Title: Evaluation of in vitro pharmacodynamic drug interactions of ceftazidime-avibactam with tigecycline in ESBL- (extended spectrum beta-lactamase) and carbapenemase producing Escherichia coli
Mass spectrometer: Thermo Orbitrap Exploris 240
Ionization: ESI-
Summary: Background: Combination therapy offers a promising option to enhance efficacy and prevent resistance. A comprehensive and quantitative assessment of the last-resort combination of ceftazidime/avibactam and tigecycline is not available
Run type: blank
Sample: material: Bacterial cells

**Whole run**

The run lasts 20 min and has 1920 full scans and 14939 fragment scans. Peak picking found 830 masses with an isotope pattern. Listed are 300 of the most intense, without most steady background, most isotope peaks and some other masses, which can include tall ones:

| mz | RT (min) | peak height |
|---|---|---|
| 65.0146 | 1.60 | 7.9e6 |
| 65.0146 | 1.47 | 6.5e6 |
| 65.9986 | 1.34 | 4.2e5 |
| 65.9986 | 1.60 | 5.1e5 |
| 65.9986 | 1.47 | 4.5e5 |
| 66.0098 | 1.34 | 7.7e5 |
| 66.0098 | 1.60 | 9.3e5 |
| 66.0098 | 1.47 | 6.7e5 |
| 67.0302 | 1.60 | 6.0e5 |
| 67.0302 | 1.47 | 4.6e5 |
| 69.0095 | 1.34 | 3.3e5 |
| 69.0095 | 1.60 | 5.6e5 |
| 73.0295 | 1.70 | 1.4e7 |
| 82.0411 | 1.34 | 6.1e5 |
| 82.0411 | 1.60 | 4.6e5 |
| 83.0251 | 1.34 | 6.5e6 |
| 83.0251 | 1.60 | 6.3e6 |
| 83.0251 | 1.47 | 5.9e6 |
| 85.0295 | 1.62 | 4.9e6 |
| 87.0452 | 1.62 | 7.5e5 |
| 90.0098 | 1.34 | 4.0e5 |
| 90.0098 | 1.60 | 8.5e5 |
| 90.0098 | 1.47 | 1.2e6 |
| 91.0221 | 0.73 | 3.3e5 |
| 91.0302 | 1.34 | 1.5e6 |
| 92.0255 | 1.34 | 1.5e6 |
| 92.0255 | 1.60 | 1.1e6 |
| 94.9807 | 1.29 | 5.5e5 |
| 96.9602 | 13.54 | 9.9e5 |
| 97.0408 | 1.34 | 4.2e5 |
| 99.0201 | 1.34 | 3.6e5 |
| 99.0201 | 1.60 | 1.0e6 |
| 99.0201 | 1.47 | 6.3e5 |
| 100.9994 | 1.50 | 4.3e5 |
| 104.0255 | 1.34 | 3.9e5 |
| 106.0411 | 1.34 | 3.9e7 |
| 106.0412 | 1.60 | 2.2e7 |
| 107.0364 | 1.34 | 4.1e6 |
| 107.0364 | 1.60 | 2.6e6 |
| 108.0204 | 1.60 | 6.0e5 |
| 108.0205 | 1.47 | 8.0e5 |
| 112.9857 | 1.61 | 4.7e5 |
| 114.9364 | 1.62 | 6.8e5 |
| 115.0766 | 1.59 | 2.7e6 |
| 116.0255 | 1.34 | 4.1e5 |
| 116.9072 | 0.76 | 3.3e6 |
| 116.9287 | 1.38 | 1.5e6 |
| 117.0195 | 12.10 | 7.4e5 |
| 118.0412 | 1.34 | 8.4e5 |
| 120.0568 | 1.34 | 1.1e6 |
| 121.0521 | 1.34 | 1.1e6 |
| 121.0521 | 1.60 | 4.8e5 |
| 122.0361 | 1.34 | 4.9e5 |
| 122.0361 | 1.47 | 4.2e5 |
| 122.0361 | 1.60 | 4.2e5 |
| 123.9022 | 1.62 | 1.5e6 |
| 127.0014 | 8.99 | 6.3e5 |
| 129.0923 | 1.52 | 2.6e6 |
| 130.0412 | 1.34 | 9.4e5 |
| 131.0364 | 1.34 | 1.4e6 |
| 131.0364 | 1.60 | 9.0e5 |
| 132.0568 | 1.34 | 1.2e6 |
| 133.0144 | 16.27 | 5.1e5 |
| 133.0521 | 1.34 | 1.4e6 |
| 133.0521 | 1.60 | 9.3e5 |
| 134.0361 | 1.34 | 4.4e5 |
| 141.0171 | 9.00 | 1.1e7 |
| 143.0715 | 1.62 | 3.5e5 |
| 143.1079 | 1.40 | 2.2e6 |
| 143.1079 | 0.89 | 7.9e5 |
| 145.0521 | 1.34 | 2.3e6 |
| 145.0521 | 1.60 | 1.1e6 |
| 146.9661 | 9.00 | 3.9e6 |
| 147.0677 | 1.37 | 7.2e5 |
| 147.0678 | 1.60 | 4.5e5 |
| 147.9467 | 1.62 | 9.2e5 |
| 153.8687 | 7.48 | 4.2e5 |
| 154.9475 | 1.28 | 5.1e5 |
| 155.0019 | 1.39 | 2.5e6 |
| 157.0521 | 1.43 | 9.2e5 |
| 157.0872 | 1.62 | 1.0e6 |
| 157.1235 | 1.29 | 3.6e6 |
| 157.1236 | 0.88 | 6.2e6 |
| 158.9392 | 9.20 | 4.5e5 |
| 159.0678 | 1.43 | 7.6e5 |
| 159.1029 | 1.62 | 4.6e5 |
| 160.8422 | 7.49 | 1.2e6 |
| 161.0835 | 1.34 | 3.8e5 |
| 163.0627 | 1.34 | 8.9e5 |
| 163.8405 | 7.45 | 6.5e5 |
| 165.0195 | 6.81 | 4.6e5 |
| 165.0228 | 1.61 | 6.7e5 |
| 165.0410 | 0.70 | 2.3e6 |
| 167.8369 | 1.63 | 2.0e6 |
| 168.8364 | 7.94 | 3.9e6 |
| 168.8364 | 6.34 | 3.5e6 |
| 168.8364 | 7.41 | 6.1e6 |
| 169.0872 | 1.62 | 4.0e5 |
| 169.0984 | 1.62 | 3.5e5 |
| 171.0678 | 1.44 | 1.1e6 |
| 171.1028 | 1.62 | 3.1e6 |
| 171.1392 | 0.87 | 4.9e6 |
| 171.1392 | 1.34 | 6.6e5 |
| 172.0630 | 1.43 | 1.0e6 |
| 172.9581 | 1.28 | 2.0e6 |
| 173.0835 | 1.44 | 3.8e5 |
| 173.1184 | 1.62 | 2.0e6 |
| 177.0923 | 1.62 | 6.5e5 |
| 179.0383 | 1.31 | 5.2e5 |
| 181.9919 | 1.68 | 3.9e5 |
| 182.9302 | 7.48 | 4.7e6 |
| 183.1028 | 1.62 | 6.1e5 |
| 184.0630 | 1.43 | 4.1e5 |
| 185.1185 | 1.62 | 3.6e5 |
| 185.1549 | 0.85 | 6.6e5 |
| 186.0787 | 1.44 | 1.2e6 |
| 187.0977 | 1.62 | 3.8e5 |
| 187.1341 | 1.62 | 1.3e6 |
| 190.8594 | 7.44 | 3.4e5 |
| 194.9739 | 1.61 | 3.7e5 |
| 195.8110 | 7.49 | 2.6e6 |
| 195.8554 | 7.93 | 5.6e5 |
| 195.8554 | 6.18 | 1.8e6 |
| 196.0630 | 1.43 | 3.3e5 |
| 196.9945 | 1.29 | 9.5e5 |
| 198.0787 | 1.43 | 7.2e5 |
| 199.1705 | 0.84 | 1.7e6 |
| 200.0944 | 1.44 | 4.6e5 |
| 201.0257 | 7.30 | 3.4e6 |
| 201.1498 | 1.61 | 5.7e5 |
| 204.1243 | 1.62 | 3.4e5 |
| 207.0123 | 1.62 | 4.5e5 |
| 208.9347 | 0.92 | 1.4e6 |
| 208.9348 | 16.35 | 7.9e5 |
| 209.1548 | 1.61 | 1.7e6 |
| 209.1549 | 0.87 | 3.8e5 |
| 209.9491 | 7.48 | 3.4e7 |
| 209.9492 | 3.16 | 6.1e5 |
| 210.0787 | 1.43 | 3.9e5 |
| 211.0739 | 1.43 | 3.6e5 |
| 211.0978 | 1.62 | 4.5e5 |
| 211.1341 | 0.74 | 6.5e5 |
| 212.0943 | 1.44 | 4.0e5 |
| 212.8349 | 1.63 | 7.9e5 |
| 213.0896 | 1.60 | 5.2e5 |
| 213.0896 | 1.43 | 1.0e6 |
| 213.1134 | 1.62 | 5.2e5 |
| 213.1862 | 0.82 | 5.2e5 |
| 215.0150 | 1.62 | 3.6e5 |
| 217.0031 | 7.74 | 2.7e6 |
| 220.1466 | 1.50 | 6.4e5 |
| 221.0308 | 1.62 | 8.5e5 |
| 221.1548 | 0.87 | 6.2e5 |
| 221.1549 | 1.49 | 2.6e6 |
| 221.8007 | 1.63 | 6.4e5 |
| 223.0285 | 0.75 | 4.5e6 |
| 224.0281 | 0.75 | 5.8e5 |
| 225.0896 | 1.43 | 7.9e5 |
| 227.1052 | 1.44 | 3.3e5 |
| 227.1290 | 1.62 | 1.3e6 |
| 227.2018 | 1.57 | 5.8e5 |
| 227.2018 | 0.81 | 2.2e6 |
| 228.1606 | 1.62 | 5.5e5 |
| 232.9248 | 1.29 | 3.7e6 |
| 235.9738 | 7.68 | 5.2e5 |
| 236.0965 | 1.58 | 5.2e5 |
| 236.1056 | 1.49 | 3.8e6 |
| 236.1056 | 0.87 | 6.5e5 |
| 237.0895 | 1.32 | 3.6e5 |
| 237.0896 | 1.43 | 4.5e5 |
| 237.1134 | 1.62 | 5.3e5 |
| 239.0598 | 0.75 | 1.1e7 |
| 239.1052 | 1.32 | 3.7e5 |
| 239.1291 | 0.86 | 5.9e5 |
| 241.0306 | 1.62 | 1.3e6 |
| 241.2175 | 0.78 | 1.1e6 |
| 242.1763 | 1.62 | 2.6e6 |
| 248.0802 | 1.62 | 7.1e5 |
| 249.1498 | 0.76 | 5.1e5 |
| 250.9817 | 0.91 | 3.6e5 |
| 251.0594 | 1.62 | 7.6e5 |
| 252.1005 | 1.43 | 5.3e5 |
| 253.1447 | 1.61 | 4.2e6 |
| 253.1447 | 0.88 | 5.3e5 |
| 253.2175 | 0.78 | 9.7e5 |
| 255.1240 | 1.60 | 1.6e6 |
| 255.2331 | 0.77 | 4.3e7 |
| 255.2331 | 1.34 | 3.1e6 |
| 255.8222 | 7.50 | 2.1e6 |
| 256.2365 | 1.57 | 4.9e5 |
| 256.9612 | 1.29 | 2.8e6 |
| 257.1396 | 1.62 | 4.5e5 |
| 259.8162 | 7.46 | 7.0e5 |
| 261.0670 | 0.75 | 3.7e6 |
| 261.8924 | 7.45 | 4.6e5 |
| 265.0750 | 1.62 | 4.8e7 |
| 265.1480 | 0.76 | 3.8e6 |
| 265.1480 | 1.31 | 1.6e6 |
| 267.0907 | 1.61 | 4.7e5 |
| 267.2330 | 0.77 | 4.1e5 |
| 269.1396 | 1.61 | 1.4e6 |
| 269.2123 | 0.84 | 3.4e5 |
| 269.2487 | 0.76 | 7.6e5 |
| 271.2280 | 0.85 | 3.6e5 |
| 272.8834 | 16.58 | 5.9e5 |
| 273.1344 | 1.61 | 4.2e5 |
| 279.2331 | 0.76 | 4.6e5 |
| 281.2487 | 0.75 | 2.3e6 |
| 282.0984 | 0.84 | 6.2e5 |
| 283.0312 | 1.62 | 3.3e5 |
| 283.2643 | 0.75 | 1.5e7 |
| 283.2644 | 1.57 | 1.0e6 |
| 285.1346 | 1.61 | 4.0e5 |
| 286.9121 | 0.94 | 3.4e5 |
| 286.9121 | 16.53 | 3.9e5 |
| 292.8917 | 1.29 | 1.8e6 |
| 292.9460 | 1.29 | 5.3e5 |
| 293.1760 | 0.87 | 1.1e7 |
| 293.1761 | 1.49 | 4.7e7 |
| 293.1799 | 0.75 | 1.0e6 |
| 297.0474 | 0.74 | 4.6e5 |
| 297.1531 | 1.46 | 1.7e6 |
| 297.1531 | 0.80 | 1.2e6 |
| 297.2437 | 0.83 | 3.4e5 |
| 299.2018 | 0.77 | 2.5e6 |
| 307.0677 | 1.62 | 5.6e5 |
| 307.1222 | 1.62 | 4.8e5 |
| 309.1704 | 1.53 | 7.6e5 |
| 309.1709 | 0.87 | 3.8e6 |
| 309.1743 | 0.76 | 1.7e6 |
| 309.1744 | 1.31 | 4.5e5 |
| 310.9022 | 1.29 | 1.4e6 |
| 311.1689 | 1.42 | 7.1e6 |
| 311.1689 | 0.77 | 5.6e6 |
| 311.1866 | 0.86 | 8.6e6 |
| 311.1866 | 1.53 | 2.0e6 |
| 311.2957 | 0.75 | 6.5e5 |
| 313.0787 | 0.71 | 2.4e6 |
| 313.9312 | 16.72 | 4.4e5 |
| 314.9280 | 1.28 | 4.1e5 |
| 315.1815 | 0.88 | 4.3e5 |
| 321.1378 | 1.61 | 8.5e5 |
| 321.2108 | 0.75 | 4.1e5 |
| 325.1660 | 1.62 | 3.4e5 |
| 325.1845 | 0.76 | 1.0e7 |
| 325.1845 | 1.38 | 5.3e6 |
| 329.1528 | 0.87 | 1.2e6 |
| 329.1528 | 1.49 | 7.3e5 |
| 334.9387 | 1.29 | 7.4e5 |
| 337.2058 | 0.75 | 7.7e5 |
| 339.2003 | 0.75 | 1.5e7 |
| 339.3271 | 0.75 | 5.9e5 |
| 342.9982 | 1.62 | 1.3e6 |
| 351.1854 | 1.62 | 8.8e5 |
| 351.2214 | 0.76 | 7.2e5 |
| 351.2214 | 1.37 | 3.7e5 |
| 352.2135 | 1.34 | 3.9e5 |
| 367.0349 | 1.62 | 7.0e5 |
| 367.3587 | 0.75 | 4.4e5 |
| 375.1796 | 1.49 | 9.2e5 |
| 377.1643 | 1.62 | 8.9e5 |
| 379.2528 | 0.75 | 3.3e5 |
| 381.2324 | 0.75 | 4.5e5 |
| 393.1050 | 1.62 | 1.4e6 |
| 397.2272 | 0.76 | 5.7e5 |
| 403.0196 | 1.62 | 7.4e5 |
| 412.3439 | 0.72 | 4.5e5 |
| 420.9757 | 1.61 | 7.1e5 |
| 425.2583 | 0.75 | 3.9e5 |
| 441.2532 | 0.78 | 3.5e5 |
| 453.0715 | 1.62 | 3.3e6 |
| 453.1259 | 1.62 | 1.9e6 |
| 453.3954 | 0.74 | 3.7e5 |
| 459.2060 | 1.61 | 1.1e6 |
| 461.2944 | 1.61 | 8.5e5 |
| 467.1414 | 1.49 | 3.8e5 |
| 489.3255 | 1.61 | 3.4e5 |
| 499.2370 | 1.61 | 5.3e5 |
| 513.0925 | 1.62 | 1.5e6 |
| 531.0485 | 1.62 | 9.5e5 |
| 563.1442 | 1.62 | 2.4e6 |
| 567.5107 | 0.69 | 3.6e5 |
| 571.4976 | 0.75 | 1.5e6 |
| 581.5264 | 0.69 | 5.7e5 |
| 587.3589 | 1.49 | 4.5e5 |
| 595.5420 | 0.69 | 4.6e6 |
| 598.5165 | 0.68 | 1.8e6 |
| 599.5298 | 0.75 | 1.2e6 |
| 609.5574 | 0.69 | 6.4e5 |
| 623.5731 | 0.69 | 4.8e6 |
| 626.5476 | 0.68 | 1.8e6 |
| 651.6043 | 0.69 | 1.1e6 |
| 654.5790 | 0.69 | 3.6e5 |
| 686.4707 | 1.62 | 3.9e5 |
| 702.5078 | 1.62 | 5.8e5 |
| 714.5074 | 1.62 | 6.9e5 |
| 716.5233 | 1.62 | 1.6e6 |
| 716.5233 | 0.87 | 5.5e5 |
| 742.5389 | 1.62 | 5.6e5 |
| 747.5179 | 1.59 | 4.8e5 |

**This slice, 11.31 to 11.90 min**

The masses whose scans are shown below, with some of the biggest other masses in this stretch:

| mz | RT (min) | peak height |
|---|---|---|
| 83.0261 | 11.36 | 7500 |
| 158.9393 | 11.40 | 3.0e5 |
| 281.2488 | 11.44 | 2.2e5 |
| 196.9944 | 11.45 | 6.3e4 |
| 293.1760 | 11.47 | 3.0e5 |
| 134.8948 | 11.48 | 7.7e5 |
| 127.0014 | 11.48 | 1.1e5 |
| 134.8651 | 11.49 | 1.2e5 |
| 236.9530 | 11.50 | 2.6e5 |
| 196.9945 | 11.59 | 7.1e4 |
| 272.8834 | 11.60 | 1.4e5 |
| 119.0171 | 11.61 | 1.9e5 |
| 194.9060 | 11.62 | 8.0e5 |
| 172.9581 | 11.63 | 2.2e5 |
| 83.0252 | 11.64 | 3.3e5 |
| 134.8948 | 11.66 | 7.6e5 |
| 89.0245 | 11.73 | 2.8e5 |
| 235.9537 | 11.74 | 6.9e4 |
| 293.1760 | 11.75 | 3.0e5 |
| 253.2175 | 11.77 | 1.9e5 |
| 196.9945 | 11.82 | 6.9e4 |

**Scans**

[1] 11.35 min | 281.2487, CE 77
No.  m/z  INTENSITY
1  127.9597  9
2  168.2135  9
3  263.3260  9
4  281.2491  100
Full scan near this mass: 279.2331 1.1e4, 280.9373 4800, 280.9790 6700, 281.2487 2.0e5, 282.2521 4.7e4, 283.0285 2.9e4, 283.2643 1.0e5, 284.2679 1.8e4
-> Ion formula C18H33O2-; adduct and structure open. A better scan would help confirm this.

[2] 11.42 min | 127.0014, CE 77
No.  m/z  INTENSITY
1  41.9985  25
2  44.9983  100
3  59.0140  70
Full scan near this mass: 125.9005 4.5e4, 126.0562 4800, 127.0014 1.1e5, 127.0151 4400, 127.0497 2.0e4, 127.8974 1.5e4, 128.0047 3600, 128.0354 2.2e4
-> Probably not a sample metabolite as such: salt cluster ion, C3H4O4Na-. Confidence 0.97.

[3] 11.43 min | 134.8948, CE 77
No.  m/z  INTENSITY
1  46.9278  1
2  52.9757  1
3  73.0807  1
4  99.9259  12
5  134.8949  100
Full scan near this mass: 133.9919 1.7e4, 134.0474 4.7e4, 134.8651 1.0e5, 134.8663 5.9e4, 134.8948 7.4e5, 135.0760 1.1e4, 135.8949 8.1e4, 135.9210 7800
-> Likely inorganic or metal-containing ion. Confidence 0.65.

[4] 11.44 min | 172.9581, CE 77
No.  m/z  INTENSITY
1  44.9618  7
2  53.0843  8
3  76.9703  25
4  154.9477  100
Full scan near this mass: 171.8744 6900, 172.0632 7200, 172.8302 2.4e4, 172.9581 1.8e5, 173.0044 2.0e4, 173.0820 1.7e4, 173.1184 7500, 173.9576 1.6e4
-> Best ion formula, uncertain: C2H5O5S2-. A better scan would help confirm this. Confidence 0.84.
Peaks:
  154.9477 C2H3O4S2- loss of H2O
  76.9703 CHO2S- loss of CH4O3S

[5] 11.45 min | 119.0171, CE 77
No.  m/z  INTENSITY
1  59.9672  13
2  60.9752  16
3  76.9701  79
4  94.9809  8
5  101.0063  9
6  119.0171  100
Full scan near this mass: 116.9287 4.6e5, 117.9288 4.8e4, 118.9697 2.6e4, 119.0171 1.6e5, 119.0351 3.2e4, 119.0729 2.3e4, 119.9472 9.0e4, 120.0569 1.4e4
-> Best ion formula, uncertain: C4H7O2S-. Confidence 0.51.
Peaks:
  119.0171 C4H7O2S- (precursor)
  101.0063 C4H5OS- loss of H2O
  76.9701 CHO2S- loss of C3H6
  60.9752 CHOS- loss of C3H6O

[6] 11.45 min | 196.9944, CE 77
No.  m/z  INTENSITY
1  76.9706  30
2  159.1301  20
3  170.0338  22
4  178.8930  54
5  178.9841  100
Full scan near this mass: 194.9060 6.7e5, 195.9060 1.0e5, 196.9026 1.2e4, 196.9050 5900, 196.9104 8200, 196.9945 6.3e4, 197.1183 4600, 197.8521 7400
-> Likely inorganic or metal-containing ion. A better scan would help confirm this. Confidence 0.78.

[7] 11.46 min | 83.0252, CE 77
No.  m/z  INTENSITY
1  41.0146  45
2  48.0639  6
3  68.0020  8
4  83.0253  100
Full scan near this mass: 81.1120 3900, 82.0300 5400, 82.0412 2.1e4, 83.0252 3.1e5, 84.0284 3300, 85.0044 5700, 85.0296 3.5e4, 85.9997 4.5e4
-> Best ion formula, uncertain: C3H3N2O-. Confidence 0.66.
Peaks:
  83.0253 C3H3N2O- (precursor)
  68.0020 C2N2O-•

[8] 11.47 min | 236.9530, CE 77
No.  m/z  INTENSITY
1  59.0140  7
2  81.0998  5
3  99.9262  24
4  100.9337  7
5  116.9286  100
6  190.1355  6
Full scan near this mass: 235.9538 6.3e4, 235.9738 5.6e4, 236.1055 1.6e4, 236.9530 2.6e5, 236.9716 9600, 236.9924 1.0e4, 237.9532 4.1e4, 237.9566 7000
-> Likely inorganic or metal-containing ion. A better scan would help confirm this. Confidence 0.78.

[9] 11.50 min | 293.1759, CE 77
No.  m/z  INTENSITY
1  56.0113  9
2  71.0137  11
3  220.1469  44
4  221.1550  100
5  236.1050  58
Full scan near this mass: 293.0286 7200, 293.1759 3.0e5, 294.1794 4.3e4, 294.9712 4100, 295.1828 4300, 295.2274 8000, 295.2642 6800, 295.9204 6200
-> Precursor ion composition C17H25O4-; no structure assigned.
Peaks:
  236.1050 C13H16O4-•
  221.1550 C14H21O2- loss of C3H4O2
  220.1469 C14H20O2-•
  71.0137 C3H3O2-

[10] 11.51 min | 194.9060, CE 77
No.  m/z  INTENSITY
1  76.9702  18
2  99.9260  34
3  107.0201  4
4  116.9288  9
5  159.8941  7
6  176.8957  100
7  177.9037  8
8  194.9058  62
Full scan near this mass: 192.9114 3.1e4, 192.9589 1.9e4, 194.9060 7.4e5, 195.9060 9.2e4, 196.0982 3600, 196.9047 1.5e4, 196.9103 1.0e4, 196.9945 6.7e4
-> Likely inorganic or metal-containing ion. Confidence 0.80.

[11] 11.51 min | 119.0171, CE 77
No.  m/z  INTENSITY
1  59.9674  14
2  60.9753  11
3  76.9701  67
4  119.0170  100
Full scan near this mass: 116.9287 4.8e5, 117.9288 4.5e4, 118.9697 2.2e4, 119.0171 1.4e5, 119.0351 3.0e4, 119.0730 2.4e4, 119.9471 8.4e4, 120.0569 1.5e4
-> Best ion formula, uncertain: C4H7O2S-. Confidence 0.51. Class: Sulfonyls.
Peaks:
  119.0170 C4H7O2S- (precursor)
  76.9701 CHO2S- loss of C3H6
  60.9753 CHOS- loss of C3H6O

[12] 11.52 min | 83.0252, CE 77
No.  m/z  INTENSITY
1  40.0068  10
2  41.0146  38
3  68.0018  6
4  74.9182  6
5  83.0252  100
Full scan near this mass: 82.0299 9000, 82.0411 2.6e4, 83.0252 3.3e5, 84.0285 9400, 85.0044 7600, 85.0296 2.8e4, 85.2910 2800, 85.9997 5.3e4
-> Ion C3H3N2O-, likely [M-H]- of C3H4N2O; structure open. Confidence 0.98.
Possible structures for C3H4N2O [M-H]- (probability):
  43% N-cyanoacetamide, CC(=O)NC#N
  57% other
Peaks:
  83.0252 C3H3N2O- (precursor)
  68.0018 C2N2O-•

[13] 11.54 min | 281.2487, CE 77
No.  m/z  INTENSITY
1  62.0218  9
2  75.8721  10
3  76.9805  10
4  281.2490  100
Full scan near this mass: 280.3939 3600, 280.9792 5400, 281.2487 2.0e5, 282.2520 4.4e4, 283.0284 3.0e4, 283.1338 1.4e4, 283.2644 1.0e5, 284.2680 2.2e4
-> Ion formula C18H33O2-; adduct and structure open. A better scan would help confirm this.

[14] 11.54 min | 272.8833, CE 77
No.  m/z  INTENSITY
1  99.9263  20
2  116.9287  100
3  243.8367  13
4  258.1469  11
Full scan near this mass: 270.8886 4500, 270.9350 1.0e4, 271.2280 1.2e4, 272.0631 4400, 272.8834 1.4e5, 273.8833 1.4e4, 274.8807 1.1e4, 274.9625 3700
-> Likely inorganic or metal-containing ion. Confidence 0.65.

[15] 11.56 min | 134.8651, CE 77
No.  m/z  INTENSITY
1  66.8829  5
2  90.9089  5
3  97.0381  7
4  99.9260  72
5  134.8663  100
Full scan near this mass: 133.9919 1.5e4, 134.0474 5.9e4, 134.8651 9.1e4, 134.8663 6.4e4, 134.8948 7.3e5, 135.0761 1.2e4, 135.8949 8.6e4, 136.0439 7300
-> Likely inorganic or metal-containing ion. Confidence 0.65. The spectrum may be mixed.

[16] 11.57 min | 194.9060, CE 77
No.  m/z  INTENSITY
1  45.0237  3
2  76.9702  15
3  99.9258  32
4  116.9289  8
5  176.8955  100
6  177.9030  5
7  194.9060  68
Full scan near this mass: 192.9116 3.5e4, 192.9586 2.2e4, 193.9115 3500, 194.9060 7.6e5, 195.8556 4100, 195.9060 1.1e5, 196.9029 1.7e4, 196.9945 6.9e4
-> Likely inorganic or metal-containing ion. Confidence 0.80.

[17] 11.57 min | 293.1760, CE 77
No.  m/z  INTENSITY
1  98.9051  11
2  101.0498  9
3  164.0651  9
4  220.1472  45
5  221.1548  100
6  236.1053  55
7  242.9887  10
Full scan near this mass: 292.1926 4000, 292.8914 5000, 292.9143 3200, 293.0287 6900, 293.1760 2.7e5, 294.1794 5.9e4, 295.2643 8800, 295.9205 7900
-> Tentative formulas, best first: C17H25O4- 0.72.

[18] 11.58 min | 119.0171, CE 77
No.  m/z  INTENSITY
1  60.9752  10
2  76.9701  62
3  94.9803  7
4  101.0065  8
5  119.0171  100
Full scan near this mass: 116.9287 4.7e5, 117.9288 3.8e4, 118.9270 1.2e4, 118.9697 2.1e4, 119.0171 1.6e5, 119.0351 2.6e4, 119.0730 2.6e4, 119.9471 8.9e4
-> Best ion formula, uncertain: C4H7O2S-. Confidence 0.51. Class: Sulfonyls.
Peaks:
  119.0171 C4H7O2S- (precursor)
  101.0065 C4H5OS- loss of H2O
  76.9701 CHO2S- loss of C3H6
  60.9752 CHOS- loss of C3H6O

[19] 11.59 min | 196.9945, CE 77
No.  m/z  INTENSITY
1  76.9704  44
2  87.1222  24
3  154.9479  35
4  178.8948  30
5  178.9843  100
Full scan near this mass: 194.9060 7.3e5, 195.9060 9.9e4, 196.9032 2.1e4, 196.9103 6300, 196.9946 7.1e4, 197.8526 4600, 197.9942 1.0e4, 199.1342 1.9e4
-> Likely inorganic or metal-containing ion. Confidence 0.80.

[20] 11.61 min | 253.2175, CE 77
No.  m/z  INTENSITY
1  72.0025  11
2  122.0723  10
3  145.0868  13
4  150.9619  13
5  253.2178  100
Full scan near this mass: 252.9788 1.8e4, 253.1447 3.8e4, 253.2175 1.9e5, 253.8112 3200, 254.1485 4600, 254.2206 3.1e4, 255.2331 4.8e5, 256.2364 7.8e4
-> Ion formula C16H29O2-; adduct and structure open. A better scan would help confirm this.

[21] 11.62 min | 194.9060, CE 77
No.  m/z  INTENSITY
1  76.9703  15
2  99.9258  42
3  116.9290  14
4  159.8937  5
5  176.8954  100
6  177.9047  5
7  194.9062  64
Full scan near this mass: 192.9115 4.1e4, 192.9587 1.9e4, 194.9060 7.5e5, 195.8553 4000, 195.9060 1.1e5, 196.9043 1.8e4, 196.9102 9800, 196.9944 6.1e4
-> Likely inorganic or metal-containing ion. Confidence 0.80.

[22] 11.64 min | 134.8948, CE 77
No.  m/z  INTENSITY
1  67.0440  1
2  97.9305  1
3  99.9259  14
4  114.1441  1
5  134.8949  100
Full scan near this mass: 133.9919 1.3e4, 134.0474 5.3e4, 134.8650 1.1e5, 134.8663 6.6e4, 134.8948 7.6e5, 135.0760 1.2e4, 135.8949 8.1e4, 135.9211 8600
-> Likely inorganic or metal-containing ion. Confidence 0.65.

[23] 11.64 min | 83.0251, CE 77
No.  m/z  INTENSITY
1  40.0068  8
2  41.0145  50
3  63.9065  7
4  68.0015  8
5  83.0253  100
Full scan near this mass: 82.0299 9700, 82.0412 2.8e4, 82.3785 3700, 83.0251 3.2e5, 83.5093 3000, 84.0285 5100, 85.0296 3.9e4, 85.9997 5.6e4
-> Ion C3H3N2O-, likely [M-H]- of C3H4N2O; structure open. Confidence 0.99.
Possible structures for C3H4N2O [M-H]- (probability):
  43% N-cyanoacetamide, CC(=O)NC#N
  57% other
Peaks:
  83.0253 C3H3N2O- (precursor)
  68.0015 C2N2O-•

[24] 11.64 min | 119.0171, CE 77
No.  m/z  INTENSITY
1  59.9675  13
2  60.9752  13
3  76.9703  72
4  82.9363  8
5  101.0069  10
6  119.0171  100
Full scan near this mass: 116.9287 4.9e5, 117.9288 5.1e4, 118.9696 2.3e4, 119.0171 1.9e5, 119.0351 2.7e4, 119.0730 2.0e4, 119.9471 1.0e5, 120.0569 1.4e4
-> Best ion formula, uncertain: C4H7O2S-. Confidence 0.51. Class: Sulfonyls.
Peaks:
  119.0171 C4H7O2S- (precursor)
  101.0069 C4H5OS- loss of H2O
  76.9703 CHO2S- loss of C3H6
  60.9752 CHOS- loss of C3H6O

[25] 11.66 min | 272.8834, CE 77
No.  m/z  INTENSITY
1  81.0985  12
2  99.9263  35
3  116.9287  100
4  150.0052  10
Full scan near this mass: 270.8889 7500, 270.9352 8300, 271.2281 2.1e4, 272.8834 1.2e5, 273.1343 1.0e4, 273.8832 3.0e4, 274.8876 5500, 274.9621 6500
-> Likely inorganic or metal-containing ion. Confidence 0.65.

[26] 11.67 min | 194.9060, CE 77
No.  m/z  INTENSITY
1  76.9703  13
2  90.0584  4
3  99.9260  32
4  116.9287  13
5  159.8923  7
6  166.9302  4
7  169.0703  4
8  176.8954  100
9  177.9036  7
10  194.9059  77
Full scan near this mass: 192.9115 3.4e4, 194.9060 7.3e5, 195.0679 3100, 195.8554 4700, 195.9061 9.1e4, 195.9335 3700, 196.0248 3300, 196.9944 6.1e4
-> Likely inorganic or metal-containing ion. Confidence 0.80.

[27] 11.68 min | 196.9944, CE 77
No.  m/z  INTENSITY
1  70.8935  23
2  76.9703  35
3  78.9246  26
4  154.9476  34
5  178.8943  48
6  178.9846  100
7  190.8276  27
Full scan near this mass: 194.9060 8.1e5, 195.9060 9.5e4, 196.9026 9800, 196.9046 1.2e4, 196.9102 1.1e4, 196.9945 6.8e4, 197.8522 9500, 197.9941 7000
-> Likely inorganic or metal-containing ion. Confidence 0.80.

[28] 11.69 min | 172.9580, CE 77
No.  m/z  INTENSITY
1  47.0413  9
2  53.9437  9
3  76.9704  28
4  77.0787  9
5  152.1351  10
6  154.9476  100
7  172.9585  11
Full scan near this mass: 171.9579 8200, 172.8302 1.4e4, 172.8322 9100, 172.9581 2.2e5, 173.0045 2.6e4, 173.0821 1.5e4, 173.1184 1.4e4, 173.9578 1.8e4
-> Best ion formula, uncertain: C2H5O5S2-. A better scan would help confirm this. Confidence 0.70.
Peaks:
  172.9585 C2H5O5S2- (precursor)
  154.9476 C2H3O4S2- loss of H2O
  76.9704 CHO2S- loss of CH4O3S

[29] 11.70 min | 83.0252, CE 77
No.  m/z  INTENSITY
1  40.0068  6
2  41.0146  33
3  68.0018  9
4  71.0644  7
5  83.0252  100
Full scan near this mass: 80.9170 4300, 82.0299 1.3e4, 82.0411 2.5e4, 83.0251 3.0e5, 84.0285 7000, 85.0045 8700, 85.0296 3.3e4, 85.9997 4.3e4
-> Ion C3H3N2O-, likely [M-H]- of C3H4N2O; structure open. Confidence 0.98.
Possible structures for C3H4N2O [M-H]- (probability):
  43% N-cyanoacetamide, CC(=O)NC#N
  57% other
Peaks:
  83.0252 C3H3N2O- (precursor)
  68.0018 C2N2O-•

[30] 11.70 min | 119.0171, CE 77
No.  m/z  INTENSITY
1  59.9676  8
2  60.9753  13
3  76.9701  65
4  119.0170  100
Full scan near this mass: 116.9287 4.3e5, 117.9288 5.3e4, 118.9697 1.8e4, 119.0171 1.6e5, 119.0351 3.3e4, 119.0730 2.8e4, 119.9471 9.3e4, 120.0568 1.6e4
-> Best ion formula, uncertain: C4H7O2S-. Confidence 0.51. Class: Sulfonyls.
Peaks:
  119.0170 C4H7O2S- (precursor)
  76.9701 CHO2S- loss of C3H6
  60.9753 CHOS- loss of C3H6O

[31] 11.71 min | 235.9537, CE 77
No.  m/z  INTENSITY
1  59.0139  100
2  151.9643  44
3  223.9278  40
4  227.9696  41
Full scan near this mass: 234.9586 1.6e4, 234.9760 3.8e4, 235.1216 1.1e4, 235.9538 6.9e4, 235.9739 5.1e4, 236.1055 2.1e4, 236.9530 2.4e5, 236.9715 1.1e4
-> Likely inorganic or metal-containing ion. Confidence 0.65. The spectrum may be mixed.

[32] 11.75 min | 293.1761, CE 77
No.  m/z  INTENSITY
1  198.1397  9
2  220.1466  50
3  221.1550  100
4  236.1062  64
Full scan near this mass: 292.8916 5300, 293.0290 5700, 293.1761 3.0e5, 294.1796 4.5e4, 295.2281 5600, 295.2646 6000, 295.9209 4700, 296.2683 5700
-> Ion C17H25O4-, likely [M-H]- of C17H26O4; structure open. Confidence 0.97.
Possible structures for C17H26O4 [M-H]- (probability):
  36% CC(C)(C)C1=CC(O)(CCC(=O)O)C=C(C(C)(C)C)C1=O
  4% CCOC(=O)C1=CC(O)(C(C)(C)C)C(=O)C(C(C)(C)C)=C1
  4% (3,5-ditert-butyl-4-hydroxyphenyl) 3-hydroxypropanoate, CC(C)(C)c1cc(OC(=O)CCO)cc(C(C)(C)C)c1O
  56% other
Peaks:
  236.1062 C13H16O4-•
  221.1550 C14H21O2- loss of C3H4O2
  220.1466 C14H20O2-•

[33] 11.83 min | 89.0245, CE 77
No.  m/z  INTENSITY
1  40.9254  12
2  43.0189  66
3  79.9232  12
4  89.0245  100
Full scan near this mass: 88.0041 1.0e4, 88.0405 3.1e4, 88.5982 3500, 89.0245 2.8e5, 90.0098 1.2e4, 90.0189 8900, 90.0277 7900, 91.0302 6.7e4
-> Ion formula C3H5O3-; adduct and structure open. Confidence 1.00.
Peaks:
  89.0245 C3H5O3- (precursor)
  43.0189 C2H3O- loss of CH2O2

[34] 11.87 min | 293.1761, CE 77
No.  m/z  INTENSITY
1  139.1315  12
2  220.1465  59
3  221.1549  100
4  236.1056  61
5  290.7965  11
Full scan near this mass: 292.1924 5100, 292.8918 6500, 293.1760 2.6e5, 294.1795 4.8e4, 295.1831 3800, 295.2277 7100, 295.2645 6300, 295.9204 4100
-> Tentative formulas, best first: C17H25O4- 0.67. If right, neutral C15H22O2, [M+CH3COO]-.

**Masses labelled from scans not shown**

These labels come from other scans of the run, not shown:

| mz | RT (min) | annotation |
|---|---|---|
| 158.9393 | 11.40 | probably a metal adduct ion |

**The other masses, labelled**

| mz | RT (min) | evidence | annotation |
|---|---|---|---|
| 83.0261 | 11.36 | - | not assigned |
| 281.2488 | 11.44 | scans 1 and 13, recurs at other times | probably C18H33O2- (perhaps background, or a peak's tail) |
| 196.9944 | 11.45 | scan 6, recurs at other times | probably an inorganic or metal-containing ion (perhaps background, or a peak's tail) |
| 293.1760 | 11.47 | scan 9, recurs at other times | C17H25O4- (perhaps background, or a peak's tail) |
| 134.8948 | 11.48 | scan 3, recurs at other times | probably an inorganic or metal-containing ion (perhaps background, or a peak's tail) |
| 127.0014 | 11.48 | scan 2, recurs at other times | probably a salt cluster ion (perhaps background, or a peak's tail) |
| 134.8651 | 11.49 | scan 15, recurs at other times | probably an inorganic or metal-containing ion (perhaps background, or a peak's tail) |
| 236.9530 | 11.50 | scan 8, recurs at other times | probably an inorganic or metal-containing ion (perhaps background, or a peak's tail) |
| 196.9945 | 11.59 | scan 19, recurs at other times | probably an inorganic or metal-containing ion (perhaps background, or a peak's tail) |
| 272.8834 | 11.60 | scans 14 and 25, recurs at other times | probably an inorganic or metal-containing ion (perhaps background, or a peak's tail) |
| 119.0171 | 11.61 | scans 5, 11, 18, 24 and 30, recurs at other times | tentatively C4H7O2S- (perhaps background, or a peak's tail) |
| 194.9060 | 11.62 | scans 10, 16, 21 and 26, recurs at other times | probably an inorganic or metal-containing ion (perhaps background, or a peak's tail) |
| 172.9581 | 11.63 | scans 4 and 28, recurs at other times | tentatively C2H5O5S2- (perhaps background, or a peak's tail) |
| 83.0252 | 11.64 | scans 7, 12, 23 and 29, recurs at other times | probably C3H4N2O [M-H]- (perhaps background, or a peak's tail) |
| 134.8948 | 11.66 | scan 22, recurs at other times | probably an inorganic or metal-containing ion (perhaps background, or a peak's tail) |
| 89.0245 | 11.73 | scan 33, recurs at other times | C3H5O3- (perhaps background, or a peak's tail) |
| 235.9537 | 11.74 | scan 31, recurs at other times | probably an inorganic or metal-containing ion (perhaps background, or a peak's tail) |
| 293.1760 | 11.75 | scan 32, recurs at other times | probably C17H26O4 [M-H]- (perhaps background, or a peak's tail) |
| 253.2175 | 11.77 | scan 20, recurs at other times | probably C16H29O2- (perhaps background, or a peak's tail) |
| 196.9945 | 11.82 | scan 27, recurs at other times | probably an inorganic or metal-containing ion (perhaps background, or a peak's tail) |